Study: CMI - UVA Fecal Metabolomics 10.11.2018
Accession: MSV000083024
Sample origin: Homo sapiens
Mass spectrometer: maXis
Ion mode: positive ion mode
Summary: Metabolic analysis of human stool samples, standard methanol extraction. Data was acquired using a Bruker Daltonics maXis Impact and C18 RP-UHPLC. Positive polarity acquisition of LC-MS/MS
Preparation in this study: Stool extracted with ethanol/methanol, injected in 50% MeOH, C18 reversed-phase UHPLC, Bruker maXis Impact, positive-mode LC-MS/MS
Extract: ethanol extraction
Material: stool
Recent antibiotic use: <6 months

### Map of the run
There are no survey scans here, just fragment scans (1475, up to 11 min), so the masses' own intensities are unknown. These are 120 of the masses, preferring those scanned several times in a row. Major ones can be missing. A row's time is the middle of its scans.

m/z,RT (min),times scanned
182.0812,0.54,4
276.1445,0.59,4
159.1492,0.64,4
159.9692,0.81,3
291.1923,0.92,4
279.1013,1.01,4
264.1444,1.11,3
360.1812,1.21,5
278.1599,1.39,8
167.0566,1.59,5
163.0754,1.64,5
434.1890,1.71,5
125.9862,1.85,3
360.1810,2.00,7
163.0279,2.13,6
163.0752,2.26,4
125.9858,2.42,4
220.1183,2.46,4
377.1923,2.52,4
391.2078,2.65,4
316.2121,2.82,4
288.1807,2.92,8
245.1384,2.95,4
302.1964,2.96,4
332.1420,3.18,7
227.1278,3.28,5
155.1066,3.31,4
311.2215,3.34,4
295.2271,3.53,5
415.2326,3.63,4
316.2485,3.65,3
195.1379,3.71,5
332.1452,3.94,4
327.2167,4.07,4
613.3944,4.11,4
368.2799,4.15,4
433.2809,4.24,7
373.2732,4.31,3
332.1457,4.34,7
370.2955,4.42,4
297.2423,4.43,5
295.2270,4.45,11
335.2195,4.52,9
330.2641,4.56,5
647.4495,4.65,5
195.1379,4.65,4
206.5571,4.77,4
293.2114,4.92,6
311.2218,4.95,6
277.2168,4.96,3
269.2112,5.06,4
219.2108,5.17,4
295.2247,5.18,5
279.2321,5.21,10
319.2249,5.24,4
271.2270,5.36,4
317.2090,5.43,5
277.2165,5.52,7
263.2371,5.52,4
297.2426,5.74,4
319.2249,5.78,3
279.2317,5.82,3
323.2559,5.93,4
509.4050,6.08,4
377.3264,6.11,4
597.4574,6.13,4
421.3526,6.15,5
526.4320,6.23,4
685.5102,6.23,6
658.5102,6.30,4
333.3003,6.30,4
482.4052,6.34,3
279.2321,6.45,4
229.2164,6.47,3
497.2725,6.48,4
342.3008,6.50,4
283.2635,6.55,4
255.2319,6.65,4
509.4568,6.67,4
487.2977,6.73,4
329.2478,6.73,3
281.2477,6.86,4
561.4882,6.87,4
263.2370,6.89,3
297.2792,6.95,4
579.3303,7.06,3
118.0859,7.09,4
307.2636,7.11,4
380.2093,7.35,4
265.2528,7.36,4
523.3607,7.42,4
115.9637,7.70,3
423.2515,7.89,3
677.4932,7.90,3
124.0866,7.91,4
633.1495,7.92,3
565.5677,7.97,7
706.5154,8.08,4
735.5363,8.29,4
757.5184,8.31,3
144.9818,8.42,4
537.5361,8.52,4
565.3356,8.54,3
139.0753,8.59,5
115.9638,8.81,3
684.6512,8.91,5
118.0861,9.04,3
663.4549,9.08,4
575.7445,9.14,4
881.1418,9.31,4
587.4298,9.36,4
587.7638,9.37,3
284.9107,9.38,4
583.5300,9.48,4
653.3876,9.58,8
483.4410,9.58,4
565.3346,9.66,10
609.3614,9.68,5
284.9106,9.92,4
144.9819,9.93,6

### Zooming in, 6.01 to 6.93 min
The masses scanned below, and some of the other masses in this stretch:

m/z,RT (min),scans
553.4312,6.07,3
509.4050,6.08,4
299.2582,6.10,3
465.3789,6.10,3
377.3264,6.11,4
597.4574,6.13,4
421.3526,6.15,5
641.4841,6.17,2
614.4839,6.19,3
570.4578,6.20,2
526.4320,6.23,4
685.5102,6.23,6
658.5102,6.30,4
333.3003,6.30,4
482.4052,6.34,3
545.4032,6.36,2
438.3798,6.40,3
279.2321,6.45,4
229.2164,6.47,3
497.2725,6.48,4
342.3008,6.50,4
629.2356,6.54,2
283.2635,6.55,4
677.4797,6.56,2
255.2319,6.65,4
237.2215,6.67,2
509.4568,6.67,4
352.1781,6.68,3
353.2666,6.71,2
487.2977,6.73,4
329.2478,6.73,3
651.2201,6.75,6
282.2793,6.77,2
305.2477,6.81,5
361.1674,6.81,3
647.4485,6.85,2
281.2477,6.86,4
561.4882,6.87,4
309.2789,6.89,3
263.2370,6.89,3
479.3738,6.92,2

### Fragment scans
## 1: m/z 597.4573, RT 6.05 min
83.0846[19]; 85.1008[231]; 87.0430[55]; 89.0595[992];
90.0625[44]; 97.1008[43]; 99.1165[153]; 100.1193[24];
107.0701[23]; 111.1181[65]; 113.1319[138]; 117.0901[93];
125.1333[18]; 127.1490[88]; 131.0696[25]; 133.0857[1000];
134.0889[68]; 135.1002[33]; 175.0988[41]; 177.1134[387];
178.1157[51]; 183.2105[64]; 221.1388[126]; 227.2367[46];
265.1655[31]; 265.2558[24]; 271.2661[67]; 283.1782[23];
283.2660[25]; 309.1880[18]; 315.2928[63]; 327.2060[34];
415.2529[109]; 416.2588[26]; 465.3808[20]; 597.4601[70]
Likely formula C31H64O10 ([M+H]+, ion C31H65O10+). (p = 0.84). Likely class: Organooxygen compounds.
Peak formulas, by exact mass:
  m/z 85.1008 C6H13+
  m/z 87.0430 C4H7O2+
  m/z 89.0595 C4H9O2+
  m/z 97.1008 C7H13+
  m/z 99.1165 C7H15+
  m/z 113.1319 C8H17+
  m/z 117.0901 C6H13O2+
  m/z 133.0857 C6H13O3+
  m/z 183.2105 C13H27+
  m/z 227.2367 C15H31O+
  m/z 415.2529 C18H39O10+ (C13H26 lost)
  m/z 597.4601 precursor
Structure candidates for C31H64O10 [M+H]+, most likely first:
  35% CCCCCCCCCCCCCOCCOCCOCCOCCOCCOCCOCCOCCOCCO
  4% CCCCCCCCCCC(C)COCCOCCOCCOCCOCCOCCOCCOCCOCCO
  4% CC(C)CCCCCCCCCCOCCOCCOCCOCCOCCOCCOCCOCCOCCO
  3% CCCCCCCC(CCCCC)OCCOCCOCCOCCOCCOCCOCCOCCOCCO
  54% not listed

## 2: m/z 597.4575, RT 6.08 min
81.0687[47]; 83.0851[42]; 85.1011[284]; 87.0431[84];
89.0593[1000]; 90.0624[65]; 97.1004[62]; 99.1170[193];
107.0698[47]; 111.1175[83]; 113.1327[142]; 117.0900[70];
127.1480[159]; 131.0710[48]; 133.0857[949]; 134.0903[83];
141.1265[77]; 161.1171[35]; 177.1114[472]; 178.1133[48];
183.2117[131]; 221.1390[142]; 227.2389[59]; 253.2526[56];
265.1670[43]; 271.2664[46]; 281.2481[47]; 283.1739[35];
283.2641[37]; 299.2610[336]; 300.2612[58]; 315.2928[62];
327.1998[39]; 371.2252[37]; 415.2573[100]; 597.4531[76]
Likely formula C31H64O10 ([M+H]+, ion C31H65O10+). (p = 0.82). Likely class: Organooxygen compounds.
Peak formulas, by exact mass:
  m/z 81.0687 C6H9+
  m/z 83.0851 C6H11+
  m/z 85.1011 C6H13+
  m/z 87.0431 C4H7O2+
  m/z 89.0593 C4H9O2+
  m/z 97.1004 C7H13+
  m/z 99.1170 C7H15+
  m/z 107.0698 C4H11O3+
  m/z 111.1175 C8H15+
  m/z 113.1327 C8H17+
  m/z 117.0900 C6H13O2+
  m/z 127.1480 C9H19+
  m/z 133.0857 C6H13O3+
  m/z 141.1265 C9H17O+
  m/z 177.1114 C8H17O4+
  m/z 253.2526 C17H33O+
  m/z 597.4531 precursor
Structure candidates for C31H64O10 [M+H]+, most likely first:
  35% CCCCCCCCCCCCCOCCOCCOCCOCCOCCOCCOCCOCCOCCO
  4% CCCCCCCCCCC(C)COCCOCCOCCOCCOCCOCCOCCOCCOCCO
  4% CC(C)CCCCCCCCCCOCCOCCOCCOCCOCCOCCOCCOCCOCCO
  3% CCCCCCCC(CCCCC)OCCOCCOCCOCCOCCOCCOCCOCCOCCO
  54% not listed

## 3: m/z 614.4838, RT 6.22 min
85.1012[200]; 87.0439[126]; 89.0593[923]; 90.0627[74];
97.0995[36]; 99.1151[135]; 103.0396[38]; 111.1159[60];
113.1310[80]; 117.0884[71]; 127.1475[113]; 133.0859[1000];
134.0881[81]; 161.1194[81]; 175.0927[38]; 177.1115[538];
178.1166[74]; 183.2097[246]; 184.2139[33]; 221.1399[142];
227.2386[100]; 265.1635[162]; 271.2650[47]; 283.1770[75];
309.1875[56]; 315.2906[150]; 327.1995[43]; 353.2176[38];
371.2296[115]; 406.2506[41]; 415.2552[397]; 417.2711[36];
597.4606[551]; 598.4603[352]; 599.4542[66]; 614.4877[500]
Appears at about the same time as scan 1, and together they fit one molecule, C31H64O10, as [M+H]+ there and [M+NH4]+ here. Tentatively CCCCCCCCCCCCCOCCOCCOCCOCCOCCOCCOCCOCCOCCO or a related isomer (C31H64O10, [M+NH4]+). (p = 0.51).
Peak formulas, by exact mass:
  m/z 85.1012 C6H13+
  m/z 87.0439 C4H7O2+
  m/z 89.0593 C4H9O2+
  m/z 111.1159 C8H15+
  m/z 127.1475 C9H19+
  m/z 133.0859 C6H13O3+
  m/z 177.1115 C8H17O4+
  m/z 183.2097 C13H27+
  m/z 221.1399 C13H19NO2+•
  m/z 265.1635 C12H25O6+
  m/z 315.2906 C22H37N+•
  m/z 327.1995 C14H31O8+
  m/z 614.4877 precursor
Structure candidates for C31H64O10 [M+NH4]+, most likely first:
  37% CCCCCCCCCCCCCOCCOCCOCCOCCOCCOCCOCCOCCOCCO
  6% CC(C)CCCCCCCCCCOCCOCCOCCOCCOCCOCCOCCOCCOCCO
  4% CCCCCCCCCCC(C)COCCOCCOCCOCCOCCOCCOCCOCCOCCO
  53% not listed

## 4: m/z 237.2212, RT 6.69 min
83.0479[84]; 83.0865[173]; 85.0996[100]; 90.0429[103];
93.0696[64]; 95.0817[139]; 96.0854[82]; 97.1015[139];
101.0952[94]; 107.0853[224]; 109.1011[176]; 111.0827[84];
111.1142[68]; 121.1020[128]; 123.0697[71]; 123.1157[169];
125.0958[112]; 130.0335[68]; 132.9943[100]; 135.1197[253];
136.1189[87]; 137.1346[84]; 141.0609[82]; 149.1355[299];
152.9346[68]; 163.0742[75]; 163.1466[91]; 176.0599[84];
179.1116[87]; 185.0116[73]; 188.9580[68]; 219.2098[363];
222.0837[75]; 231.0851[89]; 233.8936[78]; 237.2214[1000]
Composition C16H29O+; not identified further.

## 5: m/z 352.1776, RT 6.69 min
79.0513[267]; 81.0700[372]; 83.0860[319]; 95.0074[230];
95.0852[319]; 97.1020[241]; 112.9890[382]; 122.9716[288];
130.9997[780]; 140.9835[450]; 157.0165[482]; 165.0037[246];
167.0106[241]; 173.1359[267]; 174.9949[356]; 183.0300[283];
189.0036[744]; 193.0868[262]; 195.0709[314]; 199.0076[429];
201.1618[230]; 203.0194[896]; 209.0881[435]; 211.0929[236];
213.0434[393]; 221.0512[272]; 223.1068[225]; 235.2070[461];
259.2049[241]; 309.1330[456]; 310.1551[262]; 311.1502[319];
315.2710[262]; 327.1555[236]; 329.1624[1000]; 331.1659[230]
Small ions: 95.0852 C7H11+, 81.0700 C6H9+. No formula scored well. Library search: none.

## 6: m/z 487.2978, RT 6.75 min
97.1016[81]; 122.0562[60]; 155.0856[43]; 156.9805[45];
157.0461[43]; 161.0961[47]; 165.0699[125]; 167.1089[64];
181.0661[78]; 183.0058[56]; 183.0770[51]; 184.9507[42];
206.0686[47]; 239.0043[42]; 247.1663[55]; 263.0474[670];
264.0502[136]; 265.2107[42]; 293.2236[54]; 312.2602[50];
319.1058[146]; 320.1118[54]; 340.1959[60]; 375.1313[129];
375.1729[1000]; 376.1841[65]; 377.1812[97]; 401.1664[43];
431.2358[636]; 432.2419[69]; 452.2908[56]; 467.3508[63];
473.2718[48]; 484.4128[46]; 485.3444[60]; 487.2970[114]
Ion formula probably C29H44O4P+. A better scan would help confirm this.

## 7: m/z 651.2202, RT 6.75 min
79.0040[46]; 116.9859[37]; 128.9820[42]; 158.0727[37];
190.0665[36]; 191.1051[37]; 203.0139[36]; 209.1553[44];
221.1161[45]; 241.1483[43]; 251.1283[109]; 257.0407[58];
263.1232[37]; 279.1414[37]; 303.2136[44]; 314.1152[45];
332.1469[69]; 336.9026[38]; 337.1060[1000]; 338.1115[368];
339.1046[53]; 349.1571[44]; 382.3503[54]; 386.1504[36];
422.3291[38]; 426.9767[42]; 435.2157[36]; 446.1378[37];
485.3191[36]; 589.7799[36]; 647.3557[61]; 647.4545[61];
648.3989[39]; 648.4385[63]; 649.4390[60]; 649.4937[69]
Ion formula probably C36H36NaO10+. (p = 0.57).
Peak formulas, by exact mass:
  m/z 128.9820 C4HO5+
  m/z 221.1161 C13H17O3+
  m/z 257.0407 C12H10NaO5+
  m/z 337.1060 C20H17O5+
  m/z 339.1046 C14H20NaO8+
  m/z 349.1571 C26H21O+

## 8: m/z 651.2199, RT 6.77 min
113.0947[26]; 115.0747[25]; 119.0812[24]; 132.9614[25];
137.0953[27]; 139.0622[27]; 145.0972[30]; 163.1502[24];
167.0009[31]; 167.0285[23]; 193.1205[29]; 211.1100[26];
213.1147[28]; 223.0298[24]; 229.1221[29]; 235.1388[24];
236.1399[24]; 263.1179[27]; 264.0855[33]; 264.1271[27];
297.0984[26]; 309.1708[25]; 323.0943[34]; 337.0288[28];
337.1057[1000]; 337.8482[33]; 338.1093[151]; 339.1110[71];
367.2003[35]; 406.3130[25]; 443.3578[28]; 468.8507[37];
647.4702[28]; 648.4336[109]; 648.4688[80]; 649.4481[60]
Ion formula probably C36H36NaO10+. (p = 0.79).
Peak formulas, by exact mass:
  m/z 337.1057 C20H17O5+

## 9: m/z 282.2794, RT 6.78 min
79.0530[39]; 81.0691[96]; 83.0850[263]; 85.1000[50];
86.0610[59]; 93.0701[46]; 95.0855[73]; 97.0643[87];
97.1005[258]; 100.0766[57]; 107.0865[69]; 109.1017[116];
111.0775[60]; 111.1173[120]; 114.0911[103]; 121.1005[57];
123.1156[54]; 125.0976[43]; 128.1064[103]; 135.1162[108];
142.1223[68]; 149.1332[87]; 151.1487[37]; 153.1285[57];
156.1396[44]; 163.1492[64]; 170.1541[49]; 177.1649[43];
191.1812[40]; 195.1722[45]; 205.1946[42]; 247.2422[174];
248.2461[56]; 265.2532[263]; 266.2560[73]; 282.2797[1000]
A weak lead: FA 18:1 amide, C18H35NO, [M+H]+. (p = 0.53).
Peak formulas, by exact mass:
  m/z 79.0530 C6H7+
  m/z 81.0691 C6H9+
  m/z 83.0850 C6H11+ (C12H25NO lost)
  m/z 85.1000 C6H13+ (C12H23NO lost)
  m/z 93.0701 C7H9+
  m/z 95.0855 C7H11+ (C11H25NO lost)
  m/z 97.0643 C6H9O+ (C12H27N lost)
  m/z 97.1005 C7H13+ (C11H23NO lost)
  m/z 109.1017 C8H13+ (C10H23NO lost)
  m/z 111.1173 C8H15+ (C10H21NO lost)
  m/z 114.0911 C6H12NO+ (C12H24 lost)
  m/z 121.1005 C9H13+
  m/z 123.1156 C9H15+ (C9H21NO lost)
  m/z 128.1064 C7H14NO+ (C11H22 lost)
  m/z 135.1162 C10H15+
  m/z 142.1223 C8H16NO+ (C10H20 lost)
  m/z 151.1487 C11H19+ (C7H17NO lost)
  m/z 170.1541 C10H20NO+ (C8H16 lost)
  m/z 205.1946 C15H25+
  m/z 247.2422 C18H31+ (H2O + NH3 lost)
  m/z 282.2797 precursor

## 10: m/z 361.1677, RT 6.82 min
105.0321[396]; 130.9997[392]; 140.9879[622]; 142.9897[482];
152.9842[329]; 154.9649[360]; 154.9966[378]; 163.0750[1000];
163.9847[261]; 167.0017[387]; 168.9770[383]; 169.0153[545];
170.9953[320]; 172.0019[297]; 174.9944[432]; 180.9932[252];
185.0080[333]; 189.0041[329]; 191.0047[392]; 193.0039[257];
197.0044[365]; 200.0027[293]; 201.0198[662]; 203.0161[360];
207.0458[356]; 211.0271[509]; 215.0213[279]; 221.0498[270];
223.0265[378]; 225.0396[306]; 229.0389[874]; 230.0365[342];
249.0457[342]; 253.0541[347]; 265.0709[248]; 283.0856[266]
Ion formula probably C20H26ClN2O2+.

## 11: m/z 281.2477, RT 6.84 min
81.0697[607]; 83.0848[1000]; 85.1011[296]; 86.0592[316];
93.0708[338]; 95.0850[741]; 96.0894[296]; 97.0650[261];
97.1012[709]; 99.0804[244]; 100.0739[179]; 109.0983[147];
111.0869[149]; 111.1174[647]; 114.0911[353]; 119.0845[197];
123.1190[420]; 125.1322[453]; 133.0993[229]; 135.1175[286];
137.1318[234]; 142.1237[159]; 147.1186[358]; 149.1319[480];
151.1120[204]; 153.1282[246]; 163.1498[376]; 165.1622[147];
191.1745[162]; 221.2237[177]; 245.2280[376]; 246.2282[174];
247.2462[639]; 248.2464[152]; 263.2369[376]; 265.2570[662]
Composition C18H33O2+; not identified further.

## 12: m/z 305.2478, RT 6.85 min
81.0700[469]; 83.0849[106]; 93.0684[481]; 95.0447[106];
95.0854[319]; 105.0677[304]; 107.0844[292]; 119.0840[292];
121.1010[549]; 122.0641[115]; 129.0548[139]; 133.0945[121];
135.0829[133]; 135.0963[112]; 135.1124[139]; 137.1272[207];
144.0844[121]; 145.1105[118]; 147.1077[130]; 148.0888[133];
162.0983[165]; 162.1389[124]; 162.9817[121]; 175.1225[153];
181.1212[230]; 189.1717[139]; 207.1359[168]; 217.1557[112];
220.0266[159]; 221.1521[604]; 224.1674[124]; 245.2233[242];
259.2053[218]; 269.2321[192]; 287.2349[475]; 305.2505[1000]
Mass differences fit C2H6O to 259.2053. Small ions: 121.1010 C9H13+, 95.0854 C7H11+, 83.0849 C6H11+, 81.0700 C6H9+. No formula scored well. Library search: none.

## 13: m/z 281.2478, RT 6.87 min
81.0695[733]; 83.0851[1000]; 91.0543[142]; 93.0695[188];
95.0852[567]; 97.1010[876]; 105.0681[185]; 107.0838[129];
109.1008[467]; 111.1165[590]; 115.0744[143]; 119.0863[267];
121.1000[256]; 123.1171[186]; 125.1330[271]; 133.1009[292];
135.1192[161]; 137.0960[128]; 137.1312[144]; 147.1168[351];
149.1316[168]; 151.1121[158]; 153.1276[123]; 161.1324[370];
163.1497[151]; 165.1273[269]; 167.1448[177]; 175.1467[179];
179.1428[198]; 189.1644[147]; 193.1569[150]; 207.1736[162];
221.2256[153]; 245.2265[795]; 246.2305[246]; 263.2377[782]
Likely formula C18H32O2 ([M+H]+, ion C18H33O2+). (p = 0.83).
Peak formulas, by exact mass:
  m/z 81.0695 C6H9+
  m/z 83.0851 C6H11+ (C12H22O2 lost)
  m/z 91.0543 C7H7+
  m/z 93.0695 C7H9+ (C11H24O2 lost)
  m/z 95.0852 C7H11+ (C11H22O2 lost)
  m/z 97.1010 C7H13+ (C11H20O2 lost)
  m/z 109.1008 C8H13+ (C10H20O2 lost)
  m/z 111.1165 C8H15+ (C10H18O2 lost)
  m/z 115.0744 C6H11O2+ (C12H22 lost)
  m/z 121.1000 C9H13+ (C9H20O2 lost)
  m/z 123.1171 C9H15+ (C9H18O2 lost)
  m/z 125.1330 C9H17+ (C9H16O2 lost)
  m/z 133.1009 C10H13+
  m/z 137.0960 C9H13O+ (C9H20O lost)
  m/z 137.1312 C10H17+ (C8H16O2 lost)
  m/z 147.1168 C11H15+
  m/z 149.1316 C11H17+ (C7H16O2 lost)
  m/z 151.1121 C10H15O+ (C8H18O lost)
  m/z 153.1276 C10H17O+ (C8H16O lost)
  m/z 165.1273 C11H17O+ (C7H16O lost)
  m/z 179.1428 C12H19O+ (C6H14O lost)
  m/z 207.1736 C14H23O+ (C4H10O lost)
  m/z 221.2256 C16H29+ (C2H4O2 lost)
  m/z 245.2265 C18H29+ (2 H2O lost)

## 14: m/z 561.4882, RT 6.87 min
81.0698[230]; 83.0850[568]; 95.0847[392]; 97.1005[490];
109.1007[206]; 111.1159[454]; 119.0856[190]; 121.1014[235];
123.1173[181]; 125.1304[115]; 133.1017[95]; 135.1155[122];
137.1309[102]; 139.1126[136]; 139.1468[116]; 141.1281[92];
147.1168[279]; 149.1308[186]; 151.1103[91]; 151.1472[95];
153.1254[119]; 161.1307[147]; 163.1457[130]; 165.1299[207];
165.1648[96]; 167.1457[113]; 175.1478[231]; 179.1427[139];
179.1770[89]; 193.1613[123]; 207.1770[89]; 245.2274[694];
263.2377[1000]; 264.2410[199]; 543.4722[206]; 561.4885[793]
Appears at about the same time as scan 13, and the two masses fit one molecule, C18H32O2, as [M+H]+ there and [2M+H]+ here. So this ion is probably C36H65O4+.
Peak formulas, by exact mass:
  m/z 81.0698 C6H9+
  m/z 83.0850 C6H11+
  m/z 95.0847 C7H11+
  m/z 97.1005 C7H13+
  m/z 109.1007 C8H13+
  m/z 111.1159 C8H15+
  m/z 119.0856 C9H11+
  m/z 121.1014 C9H13+
  m/z 123.1173 C9H15+
  m/z 133.1017 C10H13+
  m/z 135.1155 C10H15+
  m/z 139.1468 C10H19+
  m/z 147.1168 C11H15+
  m/z 151.1472 C11H19+
  m/z 175.1478 C13H19+
  m/z 179.1427 C12H19O+
  m/z 561.4885 precursor

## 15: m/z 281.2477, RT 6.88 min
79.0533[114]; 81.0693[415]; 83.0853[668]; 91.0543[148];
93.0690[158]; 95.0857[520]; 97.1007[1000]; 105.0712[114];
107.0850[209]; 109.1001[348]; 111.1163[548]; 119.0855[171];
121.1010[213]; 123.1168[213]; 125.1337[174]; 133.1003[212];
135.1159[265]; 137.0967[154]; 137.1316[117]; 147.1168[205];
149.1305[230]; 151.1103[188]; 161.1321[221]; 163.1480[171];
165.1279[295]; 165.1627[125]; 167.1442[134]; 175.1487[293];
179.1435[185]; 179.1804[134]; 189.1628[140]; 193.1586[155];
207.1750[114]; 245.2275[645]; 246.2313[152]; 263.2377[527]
Likely formula C18H32O2 ([M+H]+, ion C18H33O2+). (p = 0.83).
Peak formulas, by exact mass:
  m/z 79.0533 C6H7+
  m/z 81.0693 C6H9+
  m/z 83.0853 C6H11+ (C12H22O2 lost)
  m/z 91.0543 C7H7+
  m/z 93.0690 C7H9+ (C11H24O2 lost)
  m/z 95.0857 C7H11+ (C11H22O2 lost)
  m/z 97.1007 C7H13+ (C11H20O2 lost)
  m/z 107.0850 C8H11+ (C10H22O2 lost)
  m/z 109.1001 C8H13+ (C10H20O2 lost)
  m/z 111.1163 C8H15+ (C10H18O2 lost)
  m/z 119.0855 C9H11+
  m/z 121.1010 C9H13+ (C9H20O2 lost)
  m/z 123.1168 C9H15+ (C9H18O2 lost)
  m/z 133.1003 C10H13+
  m/z 135.1159 C10H15+ (C8H18O2 lost)
  m/z 137.0967 C9H13O+ (C9H20O lost)
  m/z 137.1316 C10H17+ (C8H16O2 lost)
  m/z 147.1168 C11H15+
  m/z 163.1480 C12H19+ (C6H14O2 lost)
  m/z 165.1279 C11H17O+ (C7H16O lost)
  m/z 165.1627 C12H21+ (C6H12O2 lost)
  m/z 179.1435 C12H19O+ (C6H14O lost)
  m/z 193.1586 C13H21O+ (C5H12O lost)

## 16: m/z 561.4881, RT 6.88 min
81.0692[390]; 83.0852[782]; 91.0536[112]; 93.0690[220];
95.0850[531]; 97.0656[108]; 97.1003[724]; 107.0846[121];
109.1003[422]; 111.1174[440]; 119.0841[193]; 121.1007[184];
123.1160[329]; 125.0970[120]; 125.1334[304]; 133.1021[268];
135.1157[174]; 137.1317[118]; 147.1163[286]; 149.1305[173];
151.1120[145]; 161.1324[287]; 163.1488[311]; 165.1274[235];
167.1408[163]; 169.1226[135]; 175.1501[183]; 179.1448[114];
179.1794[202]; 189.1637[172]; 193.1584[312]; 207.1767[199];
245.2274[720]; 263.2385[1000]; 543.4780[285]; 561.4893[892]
Appears at about the same time as scan 13, and the two masses fit one molecule, C18H32O2, as [M+H]+ there and [2M+H]+ here. The ion is then C36H65O4+.
Peak formulas, by exact mass:
  m/z 81.0692 C6H9+
  m/z 83.0852 C6H11+
  m/z 91.0536 C7H7+
  m/z 93.0690 C7H9+
  m/z 95.0850 C7H11+
  m/z 97.1003 C7H13+
  m/z 107.0846 C8H11+
  m/z 109.1003 C8H13+
  m/z 111.1174 C8H15+
  m/z 121.1007 C9H13+
  m/z 123.1160 C9H15+
  m/z 135.1157 C10H15+
  m/z 137.1317 C10H17+
  m/z 147.1163 C11H15+
  m/z 151.1120 C10H15O+
  m/z 161.1324 C12H17+
  m/z 165.1274 C11H17O+
  m/z 169.1226 C10H17O2+
  m/z 179.1794 C13H23+
  m/z 189.1637 C14H21+
  m/z 193.1584 C13H21O+
  m/z 561.4893 precursor

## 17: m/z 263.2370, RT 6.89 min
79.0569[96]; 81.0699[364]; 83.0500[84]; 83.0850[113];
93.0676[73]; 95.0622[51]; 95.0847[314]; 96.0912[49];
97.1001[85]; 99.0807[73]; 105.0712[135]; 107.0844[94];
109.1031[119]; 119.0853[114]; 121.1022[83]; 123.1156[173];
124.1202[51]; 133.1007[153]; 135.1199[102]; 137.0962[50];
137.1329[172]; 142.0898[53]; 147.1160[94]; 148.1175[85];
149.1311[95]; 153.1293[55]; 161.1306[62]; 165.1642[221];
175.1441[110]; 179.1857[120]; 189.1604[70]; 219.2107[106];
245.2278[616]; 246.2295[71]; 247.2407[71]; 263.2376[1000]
Comes out with scan 13, and the two masses fit one molecule, C18H32O2, as [M+H]+ there and [M+H-H2O]+ here. So this ion is probably C18H31O+.
Peak formulas, by exact mass:
  m/z 81.0699 C6H9+ (C12H22O lost)
  m/z 83.0850 C6H11+ (C12H20O lost)
  m/z 95.0847 C7H11+ (C11H20O lost)
  m/z 97.1001 C7H13+ (C11H18O lost)
  m/z 99.0807 C6H11O+ (C12H20 lost)
  m/z 107.0844 C8H11+ (C10H20O lost)
  m/z 119.0853 C9H11+ (C9H20O lost)
  m/z 123.1156 C9H15+ (C9H16O lost)
  m/z 133.1007 C10H13+ (C8H18O lost)
  m/z 137.0962 C9H13O+ (C9H18 lost)
  m/z 137.1329 C10H17+ (C8H14O lost)
  m/z 147.1160 C11H15+ (C7H16O lost)
  m/z 149.1311 C11H17+ (C7H14O lost)
  m/z 165.1642 C12H21+ (C6H10O lost)
  m/z 219.2107 C16H27+ (C2H4O lost)
  m/z 263.2376 precursor

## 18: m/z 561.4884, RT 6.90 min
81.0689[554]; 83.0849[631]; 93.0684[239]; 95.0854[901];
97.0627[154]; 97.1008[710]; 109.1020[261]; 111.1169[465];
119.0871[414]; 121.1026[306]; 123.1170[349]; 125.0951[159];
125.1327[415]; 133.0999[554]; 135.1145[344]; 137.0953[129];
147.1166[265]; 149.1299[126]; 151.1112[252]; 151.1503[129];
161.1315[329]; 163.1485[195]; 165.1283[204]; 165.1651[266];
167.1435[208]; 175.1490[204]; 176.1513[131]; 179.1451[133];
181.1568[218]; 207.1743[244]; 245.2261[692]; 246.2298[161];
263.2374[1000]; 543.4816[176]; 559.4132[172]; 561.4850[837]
Comes out with scan 13, and together they fit one molecule, C18H32O2, as [M+H]+ there and [2M+H]+ here. That would make the ion C36H65O4+.
Peak formulas, by exact mass:
  m/z 81.0689 C6H9+
  m/z 83.0849 C6H11+
  m/z 95.0854 C7H11+
  m/z 97.1008 C7H13+
  m/z 111.1169 C8H15+
  m/z 123.1170 C9H15+
  m/z 125.0951 C8H13O+
  m/z 125.1327 C9H17+
  m/z 133.0999 C10H13+
  m/z 137.0953 C9H13O+
  m/z 147.1166 C11H15+
  m/z 151.1112 C10H15O+
  m/z 161.1315 C12H17+
  m/z 163.1485 C12H19+
  m/z 167.1435 C11H19O+
  m/z 207.1743 C14H23O+
  m/z 245.2261 C18H29+
  m/z 561.4850 precursor

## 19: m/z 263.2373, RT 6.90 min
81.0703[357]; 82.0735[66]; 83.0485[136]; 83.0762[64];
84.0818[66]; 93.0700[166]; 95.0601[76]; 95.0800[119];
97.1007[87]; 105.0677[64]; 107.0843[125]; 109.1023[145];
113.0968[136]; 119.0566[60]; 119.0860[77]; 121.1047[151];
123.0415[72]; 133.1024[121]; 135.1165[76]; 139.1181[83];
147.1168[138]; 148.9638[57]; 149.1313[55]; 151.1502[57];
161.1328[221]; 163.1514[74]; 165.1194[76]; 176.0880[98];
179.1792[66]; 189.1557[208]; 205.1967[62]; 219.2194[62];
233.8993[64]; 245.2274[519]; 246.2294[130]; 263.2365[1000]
Elutes with scan 13, and together they fit one molecule, C18H32O2, as [M+H]+ there and [M+H-H2O]+ here. Going by this scan only: Small ions: 147.1168 C11H15+, 135.1165 C10H15+, 97.1007 C7H13+, 93.0700 C7H9+, 83.0485 C5H7O+. No formula scored well. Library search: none.

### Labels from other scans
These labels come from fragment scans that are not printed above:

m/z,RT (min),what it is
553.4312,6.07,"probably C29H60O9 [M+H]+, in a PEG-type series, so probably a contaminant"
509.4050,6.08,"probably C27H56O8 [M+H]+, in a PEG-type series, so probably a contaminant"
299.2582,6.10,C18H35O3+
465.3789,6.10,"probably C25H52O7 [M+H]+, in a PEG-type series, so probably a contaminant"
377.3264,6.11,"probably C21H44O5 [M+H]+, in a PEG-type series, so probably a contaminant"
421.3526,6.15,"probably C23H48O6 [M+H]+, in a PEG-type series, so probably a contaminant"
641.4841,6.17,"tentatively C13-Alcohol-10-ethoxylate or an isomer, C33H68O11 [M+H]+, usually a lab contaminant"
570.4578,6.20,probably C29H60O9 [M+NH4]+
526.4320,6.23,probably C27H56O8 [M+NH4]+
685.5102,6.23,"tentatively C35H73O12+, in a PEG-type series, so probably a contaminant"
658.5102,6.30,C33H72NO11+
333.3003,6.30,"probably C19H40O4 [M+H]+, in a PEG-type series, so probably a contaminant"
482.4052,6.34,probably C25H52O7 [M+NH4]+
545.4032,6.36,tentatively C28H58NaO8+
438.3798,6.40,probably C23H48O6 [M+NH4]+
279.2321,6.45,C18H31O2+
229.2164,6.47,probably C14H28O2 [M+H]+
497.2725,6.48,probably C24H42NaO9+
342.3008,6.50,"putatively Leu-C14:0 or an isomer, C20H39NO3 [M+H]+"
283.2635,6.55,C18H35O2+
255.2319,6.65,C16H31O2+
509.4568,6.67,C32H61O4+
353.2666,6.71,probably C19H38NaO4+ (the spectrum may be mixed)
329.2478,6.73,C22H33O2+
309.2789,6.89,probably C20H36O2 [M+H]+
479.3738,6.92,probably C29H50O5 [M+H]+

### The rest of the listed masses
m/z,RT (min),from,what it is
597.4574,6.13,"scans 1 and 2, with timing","probably [M+H]+ of the molecule that gives 614.4839 (tentatively CCCCCCCCCCCCCOCCOCCOCCOCCOCCOCCOCCOCCOCCO or an isomer), usually a lab contaminant"
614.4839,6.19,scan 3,"tentatively CCCCCCCCCCCCCOCCOCCOCCOCCOCCOCCOCCOCCOCCO or an isomer, C31H64O10 [M+NH4]+, usually a lab contaminant"
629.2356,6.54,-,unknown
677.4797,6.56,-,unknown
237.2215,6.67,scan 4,probably C16H29O+
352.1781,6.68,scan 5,unknown
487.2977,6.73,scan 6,tentatively C29H44O4P+
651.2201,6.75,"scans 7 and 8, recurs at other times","tentatively C36H36NaO10+ (perhaps background, or a peak's tail)"
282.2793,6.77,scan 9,"tentatively FA 18:1 amide, C18H35NO [M+H]+, usually a lab contaminant"
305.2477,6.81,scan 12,unknown
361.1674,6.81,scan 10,tentatively C20H26ClN2O2+
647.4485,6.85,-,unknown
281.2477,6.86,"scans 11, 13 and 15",probably C18H32O2 [M+H]+
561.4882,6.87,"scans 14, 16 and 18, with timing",probably [2M+H]+ of the molecule that gives 281.2477 (C18H32O2)
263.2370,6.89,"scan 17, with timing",probably [M+H-H2O]+ of the molecule that gives 281.2477 (C18H32O2)

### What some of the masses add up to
- At 6.19 min, 2 masses probably come from one molecule, tentatively CCCCCCCCCCCCCOCCOCCOCCOCCOCCOCCOCCOCCOCCO or an isomer (C31H64O10), usually a lab contaminant: 614.4839 [M+NH4]+ and 597.4574 [M+H]+.
- At 6.86 min, 3 masses probably come from one molecule, C18H32O2: 281.2477 [M+H]+, 263.2370 [M+H-H2O]+ and 561.4882 [2M+H]+.